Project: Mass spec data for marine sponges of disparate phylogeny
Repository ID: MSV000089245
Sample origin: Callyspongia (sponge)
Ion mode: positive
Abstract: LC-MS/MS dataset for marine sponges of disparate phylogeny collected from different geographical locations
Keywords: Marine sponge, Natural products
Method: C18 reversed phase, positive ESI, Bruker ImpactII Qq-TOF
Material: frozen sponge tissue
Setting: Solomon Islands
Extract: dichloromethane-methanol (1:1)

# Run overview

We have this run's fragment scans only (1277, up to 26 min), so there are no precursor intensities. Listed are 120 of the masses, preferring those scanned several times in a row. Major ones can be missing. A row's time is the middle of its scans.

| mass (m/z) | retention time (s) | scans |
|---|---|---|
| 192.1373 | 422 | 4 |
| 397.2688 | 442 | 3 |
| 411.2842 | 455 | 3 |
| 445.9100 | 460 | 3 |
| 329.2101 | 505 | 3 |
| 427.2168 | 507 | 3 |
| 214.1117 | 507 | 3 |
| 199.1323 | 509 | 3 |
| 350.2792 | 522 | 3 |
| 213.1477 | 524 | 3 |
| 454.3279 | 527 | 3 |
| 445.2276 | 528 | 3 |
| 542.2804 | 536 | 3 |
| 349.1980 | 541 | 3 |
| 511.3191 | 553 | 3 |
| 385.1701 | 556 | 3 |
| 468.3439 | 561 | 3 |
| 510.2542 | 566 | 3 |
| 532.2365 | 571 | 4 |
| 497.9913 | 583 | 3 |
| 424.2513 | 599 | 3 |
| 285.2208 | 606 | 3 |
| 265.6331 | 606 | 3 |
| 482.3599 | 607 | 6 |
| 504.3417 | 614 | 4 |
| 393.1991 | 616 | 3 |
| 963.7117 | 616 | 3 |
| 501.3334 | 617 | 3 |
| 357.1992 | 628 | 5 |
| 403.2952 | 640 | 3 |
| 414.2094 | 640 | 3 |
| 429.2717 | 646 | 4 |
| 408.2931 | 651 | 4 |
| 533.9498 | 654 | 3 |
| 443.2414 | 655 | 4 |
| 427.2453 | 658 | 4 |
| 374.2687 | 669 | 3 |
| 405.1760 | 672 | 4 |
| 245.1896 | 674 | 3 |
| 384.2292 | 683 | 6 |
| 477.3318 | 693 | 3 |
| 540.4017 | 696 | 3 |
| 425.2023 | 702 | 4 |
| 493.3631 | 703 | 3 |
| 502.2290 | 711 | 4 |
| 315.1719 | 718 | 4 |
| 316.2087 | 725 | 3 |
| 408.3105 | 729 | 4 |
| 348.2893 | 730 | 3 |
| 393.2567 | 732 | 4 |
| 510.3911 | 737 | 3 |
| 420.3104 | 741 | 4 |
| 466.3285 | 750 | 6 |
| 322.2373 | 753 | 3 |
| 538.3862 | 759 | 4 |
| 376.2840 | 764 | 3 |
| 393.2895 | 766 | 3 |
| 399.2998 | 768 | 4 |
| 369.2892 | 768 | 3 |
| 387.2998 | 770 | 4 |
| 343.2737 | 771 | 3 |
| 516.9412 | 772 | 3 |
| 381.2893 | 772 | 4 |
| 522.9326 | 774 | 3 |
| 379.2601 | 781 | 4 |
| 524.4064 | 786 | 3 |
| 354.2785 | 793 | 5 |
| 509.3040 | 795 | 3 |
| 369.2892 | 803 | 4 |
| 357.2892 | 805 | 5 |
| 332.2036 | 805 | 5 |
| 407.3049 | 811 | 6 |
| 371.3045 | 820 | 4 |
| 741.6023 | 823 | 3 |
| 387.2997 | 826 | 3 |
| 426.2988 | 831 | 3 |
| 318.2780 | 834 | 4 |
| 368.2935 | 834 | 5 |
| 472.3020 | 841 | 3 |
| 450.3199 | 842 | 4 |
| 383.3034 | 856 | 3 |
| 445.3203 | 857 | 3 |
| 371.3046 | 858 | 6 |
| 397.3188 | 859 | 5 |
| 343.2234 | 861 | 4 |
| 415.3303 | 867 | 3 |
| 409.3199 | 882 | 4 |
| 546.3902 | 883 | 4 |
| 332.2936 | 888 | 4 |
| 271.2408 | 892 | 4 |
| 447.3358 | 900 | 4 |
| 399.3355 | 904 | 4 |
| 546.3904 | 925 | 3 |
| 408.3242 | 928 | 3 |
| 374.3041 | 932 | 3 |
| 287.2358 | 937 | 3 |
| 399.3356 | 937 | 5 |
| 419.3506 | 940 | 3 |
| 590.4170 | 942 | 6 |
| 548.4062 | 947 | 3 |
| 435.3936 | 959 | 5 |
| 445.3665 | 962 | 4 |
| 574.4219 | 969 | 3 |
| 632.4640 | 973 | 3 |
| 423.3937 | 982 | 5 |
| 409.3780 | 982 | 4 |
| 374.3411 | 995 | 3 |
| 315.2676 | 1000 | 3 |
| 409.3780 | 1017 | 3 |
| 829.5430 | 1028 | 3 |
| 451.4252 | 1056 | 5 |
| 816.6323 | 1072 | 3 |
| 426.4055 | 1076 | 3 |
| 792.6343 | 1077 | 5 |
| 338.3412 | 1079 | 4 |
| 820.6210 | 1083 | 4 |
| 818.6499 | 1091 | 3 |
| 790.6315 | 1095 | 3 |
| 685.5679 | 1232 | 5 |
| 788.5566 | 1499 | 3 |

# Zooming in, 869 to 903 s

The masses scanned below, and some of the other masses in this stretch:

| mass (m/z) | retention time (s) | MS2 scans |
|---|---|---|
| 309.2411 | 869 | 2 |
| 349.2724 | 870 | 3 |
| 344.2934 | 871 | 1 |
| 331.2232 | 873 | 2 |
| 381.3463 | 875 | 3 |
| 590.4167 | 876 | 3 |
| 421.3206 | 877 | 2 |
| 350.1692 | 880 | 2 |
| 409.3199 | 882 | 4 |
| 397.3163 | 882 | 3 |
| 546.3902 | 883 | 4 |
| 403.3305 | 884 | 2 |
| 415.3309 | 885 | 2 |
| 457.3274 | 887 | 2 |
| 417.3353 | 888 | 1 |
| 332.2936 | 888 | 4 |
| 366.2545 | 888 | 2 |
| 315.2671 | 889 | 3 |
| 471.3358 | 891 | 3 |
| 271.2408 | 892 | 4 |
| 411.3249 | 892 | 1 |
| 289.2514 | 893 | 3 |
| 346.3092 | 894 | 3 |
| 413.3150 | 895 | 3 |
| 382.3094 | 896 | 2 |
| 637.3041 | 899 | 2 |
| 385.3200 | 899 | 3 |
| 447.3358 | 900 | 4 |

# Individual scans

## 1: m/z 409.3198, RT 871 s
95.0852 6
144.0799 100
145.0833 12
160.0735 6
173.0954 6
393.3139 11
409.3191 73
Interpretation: Ion C27H41N2O+, likely [M+H]+ of C27H40N2O; structure open. Estimated probability 0.80.
Peak assignments: 95.0852 C7H11+; 144.0799 C10H10N+; 173.0954 C12H13O+; 409.3191 C27H41N2O+ (precursor)

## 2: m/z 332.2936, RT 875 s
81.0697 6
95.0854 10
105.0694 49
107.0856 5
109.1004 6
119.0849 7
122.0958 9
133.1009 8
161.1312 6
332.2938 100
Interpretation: Tentatively phenylethylamide 331, CCCCCCCCCCCCCC(=O)NCCc1ccccc1 or a related isomer (C22H37NO, [M+H]+). Estimated probability 0.56.
Possible structures for C22H37NO [M+H]+ (probability): phenylethylamide 331, CCCCCCCCCCCCCC(=O)NCCc1ccccc1: 0.21; none of these: 0.79
Peak assignments: 81.0697 C6H9+; 95.0854 C7H11+; 105.0694 C8H9+; 107.0856 C8H11+; 109.1004 C8H13+; 119.0849 C9H11+; 122.0958 C8H12N+; 133.1009 C10H13+; 161.1312 C12H17+; 332.2938 C22H38NO+ (precursor)

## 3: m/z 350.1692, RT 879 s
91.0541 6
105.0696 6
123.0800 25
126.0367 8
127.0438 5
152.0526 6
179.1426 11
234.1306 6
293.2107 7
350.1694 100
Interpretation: By mass alone: 105.0696 C8H9+, 91.0541 C7H7+. Formula: undetermined. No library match.

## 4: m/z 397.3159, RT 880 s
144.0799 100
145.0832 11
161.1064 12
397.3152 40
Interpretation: By mass alone: 161.1064 C10H13N2+, 144.0799 C10H10N+. Candidate ion formulas, none certain: C21H41N4O3+ 0.37. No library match.

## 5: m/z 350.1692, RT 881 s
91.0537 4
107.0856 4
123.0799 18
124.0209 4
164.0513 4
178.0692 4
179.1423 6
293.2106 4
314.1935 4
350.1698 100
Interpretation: Precursor loses HCl to 314.1935. By mass alone: 107.0856 C8H11+, 91.0537 C7H7+. Formula: undetermined. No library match.

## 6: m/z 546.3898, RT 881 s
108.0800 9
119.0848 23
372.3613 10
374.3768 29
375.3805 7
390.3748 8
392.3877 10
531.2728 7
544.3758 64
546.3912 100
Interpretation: By mass alone: 119.0848 C9H11+, 108.0800 C7H10N+. Formula: undetermined. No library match.

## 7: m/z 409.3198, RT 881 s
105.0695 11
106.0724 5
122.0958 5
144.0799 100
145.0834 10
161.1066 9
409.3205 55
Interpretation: Ion C27H41N2O+, likely [M+H]+ of C27H40N2O; structure open. Estimated probability 0.83. Class: Indoles and derivatives.
Peak assignments: 105.0695 C8H9+; 122.0958 C8H12N+; 144.0799 C10H10N+; 161.1066 C10H13N2+; 409.3205 C27H41N2O+ (precursor)

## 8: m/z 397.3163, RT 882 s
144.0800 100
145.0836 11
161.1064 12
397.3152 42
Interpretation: By mass alone: 161.1064 C10H13N2+, 144.0800 C10H10N+. Candidate ion formulas, none certain: C21H41N4O3+ 0.36. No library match.

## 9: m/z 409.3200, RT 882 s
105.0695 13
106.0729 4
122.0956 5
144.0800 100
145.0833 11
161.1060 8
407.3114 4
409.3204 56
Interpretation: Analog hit: FA 18:1 amide of tryptamine | [M+H]+ | delta -16.0313 | -CH4. Formula C27H40N2O, [M+H]+. The formula is firmer than the structure.
Peak assignments: 105.0695 C8H9+; 144.0800 C10H10N+; 161.1060 C10H13N2+; 409.3204 C27H41N2O+ (precursor)

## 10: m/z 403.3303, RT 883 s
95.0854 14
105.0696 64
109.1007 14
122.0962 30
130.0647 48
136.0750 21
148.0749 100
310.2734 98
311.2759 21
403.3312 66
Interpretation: Ion formula probably C25H43N2O2+. Another ion of the same compound would help confirm this. Estimated probability 0.51.
Peak assignments: 95.0854 C7H11+; 105.0696 C8H9+; 109.1007 C8H13+; 122.0962 C8H12N+; 130.0647 C9H8N+; 136.0750 C8H10NO+; 148.0749 C9H10NO+; 310.2734 C19H36NO2+; 403.3312 C25H43N2O2+ (precursor)

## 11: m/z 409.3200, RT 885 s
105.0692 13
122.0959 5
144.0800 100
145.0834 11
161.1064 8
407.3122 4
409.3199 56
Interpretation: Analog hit: FA 18:3 amide of tryptamine | [M+H]+ | delta -12.0000 | -C. So [M+H]+ of C27H40N2O. The scaffold is a hypothesis.
Peak assignments: 105.0692 C8H9+; 144.0800 C10H10N+; 409.3199 C27H41N2O+ (precursor)

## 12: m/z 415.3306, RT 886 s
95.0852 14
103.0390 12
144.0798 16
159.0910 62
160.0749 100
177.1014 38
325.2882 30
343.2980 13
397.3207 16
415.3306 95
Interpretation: Likely C16 0 N-Acyl Serotonin, CCCCCCCCCCCCCCCC(=O)NCCc1c[nH]c2ccc(O)cc12 or a close isomer (C26H42N2O2, [M+H]+). Estimated probability 0.87. Class: Indoles and derivatives.
Possible structures for C26H42N2O2 [M+H]+ (probability): C16 0 N-Acyl Serotonin, CCCCCCCCCCCCCCCC(=O)NCCc1c[nH]c2ccc(O)cc12: 0.37; N-[2-(1-hydroxyindol-3-yl)ethyl]hexadecanamide, CCCCCCCCCCCCCCCC(=O)NCCc1cn(O)c2ccccc12: 0.06; none of these: 0.57
Peak assignments: 95.0852 C7H11+; 144.0798 C10H10N+; 159.0910 C10H11N2+; 160.0749 C10H10NO+; 177.1014 C10H13N2O+; 325.2882 C24H37+; 343.2980 C24H39O+; 397.3207 C26H41N2O+; 415.3306 C26H43N2O2+ (precursor)

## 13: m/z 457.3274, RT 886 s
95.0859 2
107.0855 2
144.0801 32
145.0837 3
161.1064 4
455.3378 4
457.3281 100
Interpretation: By mass alone: 161.1064 C10H13N2+, 144.0801 C10H10N+, 107.0855 C8H11+, 95.0859 C7H11+. Candidate ion formulas, none certain: C25H41N6O2+ 0.09. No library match.

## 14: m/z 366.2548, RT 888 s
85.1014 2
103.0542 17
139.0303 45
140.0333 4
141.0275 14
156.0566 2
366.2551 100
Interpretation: Ion formula C22H37ClNO+; adduct and structure open. Estimated probability 1.00. Class: Benzene and substituted derivatives.
Peak assignments: 85.1014 C6H13+; 103.0542 C8H7+; 139.0303 C8H8Cl+; 156.0566 C8H11ClN+; 366.2551 C22H37ClNO+ (precursor)

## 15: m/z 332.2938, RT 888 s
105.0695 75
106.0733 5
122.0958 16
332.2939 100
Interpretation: Ion C22H38NO+, likely [M+H]+ of C22H37NO; structure open. Estimated probability 0.97. Class: Fatty Acyls.
Peak assignments: 105.0695 C8H9+; 122.0958 C8H12N+; 332.2939 C22H38NO+ (precursor)

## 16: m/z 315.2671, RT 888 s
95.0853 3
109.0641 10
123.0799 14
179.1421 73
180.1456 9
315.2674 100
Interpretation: Ion formula C22H35O+; adduct and structure open. Estimated probability 0.92.
Peak assignments: 95.0853 C7H11+; 109.0641 C7H9O+; 123.0799 C8H11O+; 179.1421 C12H19O+; 315.2674 C22H35O+ (precursor)

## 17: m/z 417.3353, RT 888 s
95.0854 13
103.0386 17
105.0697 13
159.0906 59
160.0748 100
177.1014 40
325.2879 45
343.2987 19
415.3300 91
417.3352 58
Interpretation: Ion formula probably C27H45O3+. Much of the strong signal is not assigned to this ion.

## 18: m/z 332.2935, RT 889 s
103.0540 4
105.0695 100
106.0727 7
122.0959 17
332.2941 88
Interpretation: Ion C22H38NO+, likely [M+H]+ of C22H37NO; structure open. Estimated probability 0.99. Class: Fatty Acyls.
Peak assignments: 103.0540 C8H7+; 105.0695 C8H9+; 122.0959 C8H12N+; 332.2941 C22H38NO+ (precursor)

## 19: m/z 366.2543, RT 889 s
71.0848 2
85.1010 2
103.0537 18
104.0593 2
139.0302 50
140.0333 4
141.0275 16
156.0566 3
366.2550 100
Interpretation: Ion formula C22H37ClNO+; adduct and structure open. Estimated probability 1.00. Class: Benzene and substituted derivatives.
Peak assignments: 71.0848 C5H11+; 85.1010 C6H13+; 103.0537 C8H7+; 139.0302 C8H8Cl+; 156.0566 C8H11ClN+; 366.2550 C22H37ClNO+ (precursor)

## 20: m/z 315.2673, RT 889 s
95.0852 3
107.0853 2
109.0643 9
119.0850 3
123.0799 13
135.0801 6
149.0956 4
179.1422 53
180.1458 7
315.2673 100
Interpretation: Ion formula C22H35O+; adduct and structure open. Estimated probability 0.92.
Possible structures for C22H34O [M+H]+ (probability): CCCCCC1=CC2=C(C(C)C1)C1C=C(C)CCC1C(C)(C)O2: 0.11; CC(C)=CCCC(C)=CCC1CC(CC=C(C)C)C(C)=CC1=O: 0.11; none of these: 0.78
Peak assignments: 95.0852 C7H11+; 107.0853 C8H11+; 109.0643 C7H9O+; 119.0850 C9H11+; 123.0799 C8H11O+; 135.0801 C9H11O+; 149.0956 C10H13O+; 179.1422 C12H19O+; 315.2673 C22H35O+ (precursor)

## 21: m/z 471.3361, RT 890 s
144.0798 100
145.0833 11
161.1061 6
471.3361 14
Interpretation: Ion formula C32H43N2O+; adduct and structure open. Estimated probability 0.98. Class: Indoles and derivatives.
Peak assignments: 144.0798 C10H10N+; 161.1061 C10H13N2+; 471.3361 C32H43N2O+ (precursor)

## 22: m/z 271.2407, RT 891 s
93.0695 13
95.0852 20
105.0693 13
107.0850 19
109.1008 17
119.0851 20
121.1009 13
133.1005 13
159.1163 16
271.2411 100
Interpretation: Ion formula C20H31+; adduct and structure open. Estimated probability 1.00.
Peak assignments: 93.0695 C7H9+; 95.0852 C7H11+; 105.0693 C8H9+; 107.0850 C8H11+; 109.1008 C8H13+; 119.0851 C9H11+; 121.1009 C9H13+; 133.1005 C10H13+; 159.1163 C12H15+; 271.2411 C20H31+ (precursor)

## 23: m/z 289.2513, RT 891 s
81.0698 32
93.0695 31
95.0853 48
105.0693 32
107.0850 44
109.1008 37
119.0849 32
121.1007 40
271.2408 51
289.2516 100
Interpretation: Ion formula C20H33O+; adduct and structure open. Estimated probability 1.00.
Peak assignments: 81.0698 C6H9+; 93.0695 C7H9+; 95.0853 C7H11+; 105.0693 C8H9+; 107.0850 C8H11+; 109.1008 C8H13+; 119.0849 C9H11+; 121.1007 C9H13+; 271.2408 C20H31+; 289.2516 C20H33O+ (precursor)

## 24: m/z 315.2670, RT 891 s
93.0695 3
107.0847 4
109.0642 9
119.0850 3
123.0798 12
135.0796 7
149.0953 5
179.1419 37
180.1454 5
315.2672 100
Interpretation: Ion formula C22H35O+; adduct and structure open. Estimated probability 0.92.
Possible structures for C22H34O [M+H]+ (probability): CCCCCC1=CC2=C(C(C)C1)C1C=C(C)CCC1C(C)(C)O2: 0.11; CC(C)=CCCC(C)=CCC1CC(CC=C(C)C)C(C)=CC1=O: 0.11; none of these: 0.78
Peak assignments: 93.0695 C7H9+; 107.0847 C8H11+; 109.0642 C7H9O+; 119.0850 C9H11+; 123.0798 C8H11O+; 135.0796 C9H11O+; 149.0953 C10H13O+; 179.1419 C12H19O+; 315.2672 C22H35O+ (precursor)

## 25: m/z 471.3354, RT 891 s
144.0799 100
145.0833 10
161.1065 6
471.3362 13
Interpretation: Ion formula C32H43N2O+; adduct and structure open. Estimated probability 0.98. Class: Indoles and derivatives.
Peak assignments: 144.0799 C10H10N+; 161.1065 C10H13N2+; 471.3362 C32H43N2O+ (precursor)

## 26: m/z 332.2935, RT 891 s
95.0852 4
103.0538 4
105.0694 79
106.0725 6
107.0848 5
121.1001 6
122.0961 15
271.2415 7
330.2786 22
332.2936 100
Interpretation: Ion C22H38NO+, likely [M+H]+ of C22H37NO; structure open. Estimated probability 0.95.
Peak assignments: 95.0852 C7H11+; 103.0538 C8H7+; 105.0694 C8H9+; 107.0848 C8H11+; 121.1001 C9H13+; 122.0961 C8H12N+; 271.2415 C20H31+; 332.2936 C22H38NO+ (precursor)

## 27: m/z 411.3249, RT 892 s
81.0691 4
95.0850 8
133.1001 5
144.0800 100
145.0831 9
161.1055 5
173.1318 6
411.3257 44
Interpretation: Ion formula C28H43O2+; adduct and structure open. This scan alone may not settle the call. Much of the strong signal is not assigned to this ion.

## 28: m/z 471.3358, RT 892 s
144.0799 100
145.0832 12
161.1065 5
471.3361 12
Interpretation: Ion formula C32H43N2O+; adduct and structure open. Estimated probability 0.98. Class: Indoles and derivatives.
Peak assignments: 144.0799 C10H10N+; 161.1065 C10H13N2+; 471.3361 C32H43N2O+ (precursor)

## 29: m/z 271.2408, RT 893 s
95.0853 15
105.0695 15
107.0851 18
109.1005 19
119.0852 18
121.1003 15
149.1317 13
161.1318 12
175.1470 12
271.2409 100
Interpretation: Ion formula C20H31+; adduct and structure open. Estimated probability 1.00.
Peak assignments: 95.0853 C7H11+; 105.0695 C8H9+; 107.0851 C8H11+; 109.1005 C8H13+; 119.0852 C9H11+; 121.1003 C9H13+; 149.1317 C11H17+; 161.1318 C12H17+; 175.1470 C13H19+; 271.2409 C20H31+ (precursor)

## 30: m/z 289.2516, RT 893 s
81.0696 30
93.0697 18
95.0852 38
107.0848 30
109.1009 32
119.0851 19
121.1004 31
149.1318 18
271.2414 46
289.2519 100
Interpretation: Ion formula C20H33O+; adduct and structure open. Estimated probability 1.00.
Peak assignments: 81.0696 C6H9+; 93.0697 C7H9+; 95.0852 C7H11+; 107.0848 C8H11+; 109.1009 C8H13+; 119.0851 C9H11+; 121.1004 C9H13+; 149.1318 C11H17+; 271.2414 C20H31+; 289.2519 C20H33O+ (precursor)

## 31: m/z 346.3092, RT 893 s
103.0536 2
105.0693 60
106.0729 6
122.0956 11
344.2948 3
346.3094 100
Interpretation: Ion C23H40NO+, likely [M+H]+ of C23H39NO; structure open. Estimated probability 0.99. Class: Fatty Acyls.
Possible structures for C23H39NO [M+H]+ (probability): N-(2-phenylethyl)pentadecanamide, CCCCCCCCCCCCCCC(=O)NCCc1ccccc1: 0.05; none of these: 0.95
Peak assignments: 103.0536 C8H7+; 105.0693 C8H9+; 122.0956 C8H12N+; 346.3094 C23H40NO+ (precursor)

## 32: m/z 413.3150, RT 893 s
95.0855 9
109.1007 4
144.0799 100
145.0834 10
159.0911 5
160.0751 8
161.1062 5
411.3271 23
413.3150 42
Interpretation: Ion C26H41N2O2+, likely [M+H]+ of C26H40N2O2; structure open. Estimated probability 0.82. Class: Indoles and derivatives.
Peak assignments: 95.0855 C7H11+; 109.1007 C8H13+; 144.0799 C10H10N+; 159.0911 C10H11N2+; 160.0751 C10H10NO+; 161.1062 C10H13N2+; 413.3150 C26H41N2O2+ (precursor)

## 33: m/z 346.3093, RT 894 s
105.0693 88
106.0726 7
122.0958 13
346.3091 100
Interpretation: Ion C23H40NO+, likely [M+H]+ of C23H39NO; structure open. Estimated probability 0.98. Class: Fatty Acyls.
Possible structures for C23H39NO [M+H]+ (probability): N-(2-phenylethyl)pentadecanamide, CCCCCCCCCCCCCCC(=O)NCCc1ccccc1: 0.05; none of these: 0.95
Peak assignments: 105.0693 C8H9+; 122.0958 C8H12N+; 346.3091 C23H40NO+ (precursor)

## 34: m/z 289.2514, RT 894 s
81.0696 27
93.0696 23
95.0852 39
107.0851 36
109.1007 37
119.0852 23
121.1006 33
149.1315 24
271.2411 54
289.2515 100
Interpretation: Ion C20H33O+, likely [M+H]+ of C20H32O; structure open. Estimated probability 0.82.
Peak assignments: 81.0696 C6H9+; 93.0696 C7H9+; 95.0852 C7H11+; 107.0851 C8H11+; 109.1007 C8H13+; 119.0852 C9H11+; 121.1006 C9H13+; 149.1315 C11H17+; 271.2411 C20H31+; 289.2515 C20H33O+ (precursor)

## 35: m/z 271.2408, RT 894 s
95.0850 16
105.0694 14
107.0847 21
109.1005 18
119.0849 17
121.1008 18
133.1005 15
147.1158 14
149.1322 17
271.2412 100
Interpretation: Appears at about the same time as scan 34, and together they fit one molecule, C20H32O, as [M+H]+ there and [M+H-H2O]+ here. The ion is then C20H31+.
Peak assignments: 95.0850 C7H11+; 105.0694 C8H9+; 107.0847 C8H11+; 109.1005 C8H13+; 119.0849 C9H11+; 121.1008 C9H13+; 133.1005 C10H13+; 147.1158 C11H15+; 149.1322 C11H17+; 271.2412 C20H31+ (precursor)

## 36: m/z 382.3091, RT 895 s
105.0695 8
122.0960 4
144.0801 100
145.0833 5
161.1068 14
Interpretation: Ion formula probably C26H40NO+. Estimated probability 0.56.
Peak assignments: 105.0695 C8H9+; 122.0960 C8H12N+; 144.0801 C10H10N+

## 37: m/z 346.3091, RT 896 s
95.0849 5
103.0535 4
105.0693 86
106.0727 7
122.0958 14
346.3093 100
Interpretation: Ion C23H40NO+, likely [M+H]+ of C23H39NO; structure open. Estimated probability 0.99. Class: Fatty Acyls.
Possible structures for C23H39NO [M+H]+ (probability): N-(2-phenylethyl)pentadecanamide, CCCCCCCCCCCCCCC(=O)NCCc1ccccc1: 0.05; none of these: 0.95
Peak assignments: 95.0849 C7H11+; 103.0535 C8H7+; 105.0693 C8H9+; 122.0958 C8H12N+; 346.3093 C23H40NO+ (precursor)

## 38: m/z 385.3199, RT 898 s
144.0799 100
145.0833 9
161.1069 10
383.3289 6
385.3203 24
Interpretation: Ion C25H41N2O+, likely [M+H]+ of C25H40N2O; structure open. Estimated probability 0.98.
Peak assignments: 144.0799 C10H10N+; 161.1069 C10H13N2+; 385.3203 C25H41N2O+ (precursor)

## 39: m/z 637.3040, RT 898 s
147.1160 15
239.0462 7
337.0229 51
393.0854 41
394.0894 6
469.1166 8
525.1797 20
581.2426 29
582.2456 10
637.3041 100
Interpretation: Ion formula probably C33H51O8P2+. Estimated probability 0.58.
Possible structures for C33H50O8P2 [M+H]+ (probability): CC(C)(C)c1ccc(OP2(=O)OCC3(CO2)COP(=O)(Oc2ccc(C(C)(C)C)cc2C(C)(C)C)OC3)c(C(C)(C)C)c1: 0.47; none of these: 0.53
Peak assignments: 147.1160 C11H15+; 239.0462 C11H12O4P+; 337.0229 C11H15O8P2+; 393.0854 C15H23O8P2+; 469.1166 C21H27O8P2+; 525.1797 C25H35O8P2+; 581.2426 C29H43O8P2+; 637.3041 C33H51O8P2+ (precursor)

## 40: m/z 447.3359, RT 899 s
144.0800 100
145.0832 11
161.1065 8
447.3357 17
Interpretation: Ion C30H43N2O+, likely [M+H]+ of C30H42N2O; structure open. Estimated probability 0.96. Class: Indoles and derivatives.
Peak assignments: 144.0800 C10H10N+; 161.1065 C10H13N2+; 447.3357 C30H43N2O+ (precursor)

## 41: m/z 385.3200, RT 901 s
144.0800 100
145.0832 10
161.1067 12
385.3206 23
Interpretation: Ion C25H41N2O+, likely [M+H]+ of C25H40N2O; structure open. Estimated probability 0.99. Class: Indoles and derivatives.
Peak assignments: 144.0800 C10H10N+; 161.1067 C10H13N2+; 385.3206 C25H41N2O+ (precursor)

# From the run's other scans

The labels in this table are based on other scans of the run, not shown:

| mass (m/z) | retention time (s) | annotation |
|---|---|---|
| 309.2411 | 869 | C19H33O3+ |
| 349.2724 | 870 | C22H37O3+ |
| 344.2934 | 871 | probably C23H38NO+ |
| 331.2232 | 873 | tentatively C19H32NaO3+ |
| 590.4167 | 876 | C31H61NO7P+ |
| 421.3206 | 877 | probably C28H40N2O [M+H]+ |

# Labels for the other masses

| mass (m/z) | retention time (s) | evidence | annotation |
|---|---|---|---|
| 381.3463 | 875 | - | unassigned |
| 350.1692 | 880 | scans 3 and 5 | unassigned |
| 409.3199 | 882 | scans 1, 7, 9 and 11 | probably C27H40N2O [M+H]+ |
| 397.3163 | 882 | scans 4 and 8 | unassigned |
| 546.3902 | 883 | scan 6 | unassigned |
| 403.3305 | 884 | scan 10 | tentatively C25H43N2O2+ |
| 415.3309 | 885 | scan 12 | likely C16 0 N-Acyl Serotonin or an isomer, C26H42N2O2 [M+H]+ |
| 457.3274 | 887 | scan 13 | unassigned |
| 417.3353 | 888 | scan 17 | tentatively C27H45O3+ (the spectrum may be mixed) |
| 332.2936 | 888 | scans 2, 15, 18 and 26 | tentatively phenylethylamide 331 or an isomer, C22H37NO [M+H]+ |
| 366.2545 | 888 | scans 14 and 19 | C22H37ClNO+ |
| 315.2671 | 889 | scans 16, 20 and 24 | C22H35O+ |
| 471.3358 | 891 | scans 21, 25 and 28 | C32H43N2O+ |
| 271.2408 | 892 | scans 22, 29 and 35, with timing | probably [M+H-H2O]+ of the molecule that gives 289.2514 (C20H32O) |
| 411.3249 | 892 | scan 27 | probably C28H43O2+ (the spectrum may be mixed) |
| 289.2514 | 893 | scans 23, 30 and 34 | probably C20H32O [M+H]+ |
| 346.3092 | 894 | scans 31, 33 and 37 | probably C23H39NO [M+H]+ |
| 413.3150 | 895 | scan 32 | probably C26H40N2O2 [M+H]+ |
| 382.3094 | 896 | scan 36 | tentatively C26H40NO+ |
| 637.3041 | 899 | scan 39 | tentatively C33H51O8P2+ |
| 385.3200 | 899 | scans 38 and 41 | probably C25H40N2O [M+H]+ |
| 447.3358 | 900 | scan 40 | probably C30H42N2O [M+H]+ |

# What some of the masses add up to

- At 893 s, 2 masses probably come from one molecule, C20H32O: 289.2514 [M+H]+ and 271.2408 [M+H-H2O]+.